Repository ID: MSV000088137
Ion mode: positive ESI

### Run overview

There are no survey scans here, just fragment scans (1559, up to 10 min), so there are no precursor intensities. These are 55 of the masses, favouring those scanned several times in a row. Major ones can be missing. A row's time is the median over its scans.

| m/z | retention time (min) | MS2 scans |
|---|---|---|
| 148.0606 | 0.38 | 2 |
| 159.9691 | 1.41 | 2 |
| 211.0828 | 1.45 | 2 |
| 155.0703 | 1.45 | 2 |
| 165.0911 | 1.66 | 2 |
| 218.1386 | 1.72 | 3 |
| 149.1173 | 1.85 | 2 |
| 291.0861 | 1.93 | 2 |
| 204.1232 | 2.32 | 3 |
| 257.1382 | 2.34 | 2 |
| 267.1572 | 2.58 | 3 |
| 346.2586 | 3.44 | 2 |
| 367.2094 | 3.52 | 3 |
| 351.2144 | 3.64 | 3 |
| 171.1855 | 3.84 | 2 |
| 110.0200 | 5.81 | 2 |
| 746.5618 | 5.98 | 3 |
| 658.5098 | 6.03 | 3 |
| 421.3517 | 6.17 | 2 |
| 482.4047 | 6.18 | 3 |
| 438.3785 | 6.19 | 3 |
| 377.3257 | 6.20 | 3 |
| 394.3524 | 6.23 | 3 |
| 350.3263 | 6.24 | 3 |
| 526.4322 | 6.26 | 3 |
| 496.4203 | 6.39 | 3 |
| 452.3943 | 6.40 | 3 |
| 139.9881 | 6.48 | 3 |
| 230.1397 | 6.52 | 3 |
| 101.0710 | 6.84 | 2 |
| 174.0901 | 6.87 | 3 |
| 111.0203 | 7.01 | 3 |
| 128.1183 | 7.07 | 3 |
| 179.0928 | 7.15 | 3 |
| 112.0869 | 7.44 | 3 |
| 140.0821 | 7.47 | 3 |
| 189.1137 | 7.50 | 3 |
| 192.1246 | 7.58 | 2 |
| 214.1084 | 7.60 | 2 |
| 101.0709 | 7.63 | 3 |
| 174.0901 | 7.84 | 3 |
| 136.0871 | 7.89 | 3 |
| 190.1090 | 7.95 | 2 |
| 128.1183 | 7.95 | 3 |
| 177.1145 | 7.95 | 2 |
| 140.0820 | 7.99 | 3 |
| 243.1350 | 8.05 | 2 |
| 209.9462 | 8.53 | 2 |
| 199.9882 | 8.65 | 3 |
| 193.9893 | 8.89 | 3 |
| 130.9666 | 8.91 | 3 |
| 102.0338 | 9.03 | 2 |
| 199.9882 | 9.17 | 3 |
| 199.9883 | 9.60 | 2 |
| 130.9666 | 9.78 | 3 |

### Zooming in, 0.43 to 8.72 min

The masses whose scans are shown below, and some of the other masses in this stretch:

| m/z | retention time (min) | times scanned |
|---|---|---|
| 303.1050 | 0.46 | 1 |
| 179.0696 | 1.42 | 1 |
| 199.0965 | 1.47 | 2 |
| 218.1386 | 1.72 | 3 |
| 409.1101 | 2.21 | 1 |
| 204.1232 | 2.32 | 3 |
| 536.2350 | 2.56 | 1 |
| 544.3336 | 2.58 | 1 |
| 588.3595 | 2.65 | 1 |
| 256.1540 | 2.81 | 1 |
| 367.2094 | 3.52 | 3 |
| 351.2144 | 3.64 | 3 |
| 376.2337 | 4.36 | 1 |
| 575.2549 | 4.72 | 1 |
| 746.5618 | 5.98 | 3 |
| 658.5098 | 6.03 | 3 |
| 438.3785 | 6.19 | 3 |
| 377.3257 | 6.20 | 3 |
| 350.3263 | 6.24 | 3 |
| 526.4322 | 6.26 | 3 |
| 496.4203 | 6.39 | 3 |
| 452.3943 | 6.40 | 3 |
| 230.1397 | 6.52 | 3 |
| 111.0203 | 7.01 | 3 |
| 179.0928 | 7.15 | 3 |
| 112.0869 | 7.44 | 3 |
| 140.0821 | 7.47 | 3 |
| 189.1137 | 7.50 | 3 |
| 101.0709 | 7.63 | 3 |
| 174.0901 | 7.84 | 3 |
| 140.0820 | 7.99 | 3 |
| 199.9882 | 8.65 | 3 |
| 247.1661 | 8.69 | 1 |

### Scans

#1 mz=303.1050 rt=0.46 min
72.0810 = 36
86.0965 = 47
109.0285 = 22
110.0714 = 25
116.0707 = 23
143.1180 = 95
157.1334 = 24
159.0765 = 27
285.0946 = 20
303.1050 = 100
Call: Neutral losses: H2O to 285.0946. Low-mass fragments fit 159.0765 C6H11N2O3+, 116.0707 C5H10NO2+, 110.0714 C5H8N3+, 109.0285 C6H5O2+, 86.0965 C5H12N+, 72.0810 C4H10N+. Often a marker: 110.0714 (histidine immonium), 86.0965 (leucine or isoleucine immonium); isomers are possible. No confident formula. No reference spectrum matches.

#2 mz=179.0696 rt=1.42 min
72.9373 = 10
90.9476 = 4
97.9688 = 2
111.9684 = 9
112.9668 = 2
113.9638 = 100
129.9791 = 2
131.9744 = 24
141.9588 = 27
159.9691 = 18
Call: Likely inorganic or metal-containing ion.

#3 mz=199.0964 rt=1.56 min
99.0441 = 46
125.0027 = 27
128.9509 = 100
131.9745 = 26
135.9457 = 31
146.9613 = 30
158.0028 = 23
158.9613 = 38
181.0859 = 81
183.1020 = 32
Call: Composition C10H15O4+; not identified further. This scan alone may not settle the call. Much of the strong signal is not assigned to this ion.

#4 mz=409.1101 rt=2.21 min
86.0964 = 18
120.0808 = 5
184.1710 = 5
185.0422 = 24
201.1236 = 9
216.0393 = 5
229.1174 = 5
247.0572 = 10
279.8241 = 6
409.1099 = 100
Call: Neutral losses: C6H10O5 to 247.0572. Low-mass fragments fit 120.0808 C8H10N+, 86.0964 C5H12N+. Often a marker: 120.0808 (phenylalanine immonium), 86.0964 (leucine or isoleucine immonium); isomers are possible. No confident formula. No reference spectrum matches.

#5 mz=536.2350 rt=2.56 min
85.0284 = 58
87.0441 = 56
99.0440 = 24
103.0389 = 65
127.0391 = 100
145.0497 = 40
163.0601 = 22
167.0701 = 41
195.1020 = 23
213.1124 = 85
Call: Ion C23H38NO13+, likely [M+NH4]+ of C23H34O13; structure open.
Peaks: m/z 85.0284 C4H5O2+; m/z 87.0441 C4H7O2+; m/z 99.0440 C5H7O2+; m/z 103.0389 C4H7O3+; m/z 127.0391 C6H7O3+; m/z 145.0497 C6H9O4+; m/z 163.0601 C6H11O5+; m/z 167.0701 C9H11O3+; m/z 195.1020 C11H15O3+; m/z 213.1124 C11H17O4+

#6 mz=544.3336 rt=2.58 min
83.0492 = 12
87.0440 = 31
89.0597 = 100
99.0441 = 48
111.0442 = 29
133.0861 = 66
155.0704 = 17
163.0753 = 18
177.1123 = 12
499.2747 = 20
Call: Ion formula probably C24H50NO12+.
Peaks: m/z 83.0492 C5H7O+; m/z 87.0440 C4H7O2+; m/z 89.0597 C4H9O2+; m/z 99.0441 C5H7O2+; m/z 111.0442 C6H7O2+; m/z 133.0861 C6H13O3+; m/z 155.0704 C8H11O3+; m/z 163.0753 C10H11O2+; m/z 177.1123 C8H17O4+; m/z 499.2747 C22H43O12+ (loss of C2H7N)

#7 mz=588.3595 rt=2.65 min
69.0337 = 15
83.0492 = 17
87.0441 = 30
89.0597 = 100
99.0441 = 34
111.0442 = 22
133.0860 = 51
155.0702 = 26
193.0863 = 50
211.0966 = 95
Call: Candidate ion formulas, none certain: C26H54NO13+ 0.60. Top candidate: [M+NH4]+ of C26H50O13. If C26H54NO13+: fragment formulas: 211.0966 C11H15O4+, 193.0863 C11H13O3+, 155.0702 C8H11O3+, 133.0860 C6H13O3+, 111.0442 C6H7O2+, 99.0441 C5H7O2+, 89.0597 C4H9O2+, 87.0441 C4H7O2+, 83.0492 C5H7O+, 69.0337 C4H5O+. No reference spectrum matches.

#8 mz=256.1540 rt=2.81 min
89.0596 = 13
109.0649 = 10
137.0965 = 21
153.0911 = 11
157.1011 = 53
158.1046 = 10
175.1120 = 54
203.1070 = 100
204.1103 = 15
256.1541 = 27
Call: Ion C13H22NO4+, likely [M+NH4]+ of C13H18O4; structure open.
Peaks: m/z 89.0596 C4H9O2+ (loss of C9H13NO2); m/z 109.0649 C7H9O+ (loss of C6H13NO3); m/z 137.0965 C9H13O+ (loss of C4H9NO3); m/z 153.0911 C9H13O2+ (loss of C4H9NO2); m/z 157.1011 C12H13+; m/z 175.1120 C12H15O+; m/z 203.1070 C13H15O2+ (loss of 2 H2O + NH3); m/z 256.1541 C13H22NO4+ precursor

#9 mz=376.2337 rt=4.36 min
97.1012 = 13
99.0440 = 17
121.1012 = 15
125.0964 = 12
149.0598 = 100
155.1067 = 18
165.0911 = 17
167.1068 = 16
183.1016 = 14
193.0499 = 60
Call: Low-mass fragments fit 167.1068 C10H15O2+, 165.0911 C10H13O2+, 155.1067 C9H15O2+, 125.0964 C8H13O+, 121.1012 C9H13+, 99.0440 C5H7O2+, 97.1012 C7H13+. No confident formula. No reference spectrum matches.

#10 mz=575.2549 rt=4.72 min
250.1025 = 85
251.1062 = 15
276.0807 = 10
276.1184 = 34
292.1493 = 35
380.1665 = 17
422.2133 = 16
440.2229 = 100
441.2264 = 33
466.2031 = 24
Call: [M+H]+ of C33H35FN2O6; probably para-Hydroxyatorvastatin, CC(C)c1c(C(=O)Nc2ccc(O)cc2)c(-c2ccccc2)c(-c2ccc(F)cc2)n1CCC(O)CC(O)CC(=O)O or a near isomer. Likely class: Pyrroles.
Peaks: m/z 250.1025 C17H13FN+; m/z 276.1184 C19H15FN+; m/z 292.1493 C20H19FN+; m/z 380.1665 C23H23FNO3+ (loss of C10H13NO3); m/z 422.2133 C26H29FNO3+ (loss of C7H7NO3); m/z 466.2031 C27H29FNO5+ (loss of C6H7NO)
Chance of each structure for C33H35FN2O6 [M+H]+: para-Hydroxyatorvastatin, CC(C)c1c(C(=O)Nc2ccc(O)cc2)c(-c2ccccc2)c(-c2ccc(F)cc2)n1CCC(O)CC(O)CC(=O)O 0.29; ortho-Hydroxyatorvastatin, CC(C)c1c(C(=O)Nc2ccccc2O)c(-c2ccccc2)c(-c2ccc(F)cc2)n1CCC(O)CC(O)CC(=O)O 0.29; CC(C)c1c(C(=O)Nc2cccc(O)c2)c(-c2ccccc2)c(-c2ccc(F)cc2)n1CCC(O)CC(O)CC(=O)O 0.03; other 0.39

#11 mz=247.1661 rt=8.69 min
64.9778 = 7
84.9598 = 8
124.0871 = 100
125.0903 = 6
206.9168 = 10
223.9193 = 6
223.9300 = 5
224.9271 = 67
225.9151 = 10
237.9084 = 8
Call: Ion formula probably C12H19N6+. The call may need more than this one scan.
Peaks: m/z 124.0871 C6H10N3+ (loss of C6H9N3)

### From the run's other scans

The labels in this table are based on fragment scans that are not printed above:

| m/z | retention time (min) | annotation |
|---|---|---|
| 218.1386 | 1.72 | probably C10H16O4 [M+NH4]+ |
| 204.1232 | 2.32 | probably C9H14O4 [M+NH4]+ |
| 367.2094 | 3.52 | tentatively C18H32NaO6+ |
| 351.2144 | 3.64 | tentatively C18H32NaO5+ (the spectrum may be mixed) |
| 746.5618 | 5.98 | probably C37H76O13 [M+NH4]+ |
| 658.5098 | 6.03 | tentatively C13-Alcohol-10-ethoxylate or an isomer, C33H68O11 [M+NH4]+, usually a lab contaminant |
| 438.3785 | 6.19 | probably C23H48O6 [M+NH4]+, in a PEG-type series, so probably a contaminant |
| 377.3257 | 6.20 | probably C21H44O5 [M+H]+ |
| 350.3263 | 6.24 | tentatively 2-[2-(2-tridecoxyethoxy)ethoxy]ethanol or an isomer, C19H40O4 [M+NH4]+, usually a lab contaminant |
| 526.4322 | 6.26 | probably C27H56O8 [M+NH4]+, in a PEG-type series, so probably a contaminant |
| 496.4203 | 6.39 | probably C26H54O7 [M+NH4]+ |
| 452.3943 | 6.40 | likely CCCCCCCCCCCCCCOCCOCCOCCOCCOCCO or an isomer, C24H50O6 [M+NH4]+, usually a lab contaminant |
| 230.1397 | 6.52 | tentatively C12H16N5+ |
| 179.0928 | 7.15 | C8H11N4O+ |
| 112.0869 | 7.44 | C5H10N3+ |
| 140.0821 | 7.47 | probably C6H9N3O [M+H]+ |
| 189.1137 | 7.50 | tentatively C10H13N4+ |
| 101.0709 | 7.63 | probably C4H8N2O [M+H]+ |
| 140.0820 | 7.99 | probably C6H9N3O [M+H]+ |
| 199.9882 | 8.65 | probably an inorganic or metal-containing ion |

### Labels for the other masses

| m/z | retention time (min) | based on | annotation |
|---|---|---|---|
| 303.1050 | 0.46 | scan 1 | unknown |
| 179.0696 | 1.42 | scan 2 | probably an inorganic or metal-containing ion |
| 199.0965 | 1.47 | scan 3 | probably C10H15O4+ (the spectrum may be mixed) |
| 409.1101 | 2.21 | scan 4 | unknown |
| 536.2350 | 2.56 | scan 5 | probably C23H34O13 [M+NH4]+ |
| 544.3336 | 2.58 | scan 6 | tentatively C24H50NO12+ |
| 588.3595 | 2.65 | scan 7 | unknown |
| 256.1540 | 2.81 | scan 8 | probably C13H18O4 [M+NH4]+ |
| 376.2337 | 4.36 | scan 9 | unknown |
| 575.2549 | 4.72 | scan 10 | likely para-Hydroxyatorvastatin or an isomer, C33H35FN2O6 [M+H]+ |
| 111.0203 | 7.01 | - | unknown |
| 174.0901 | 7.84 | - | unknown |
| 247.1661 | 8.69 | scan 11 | tentatively C12H19N6+ |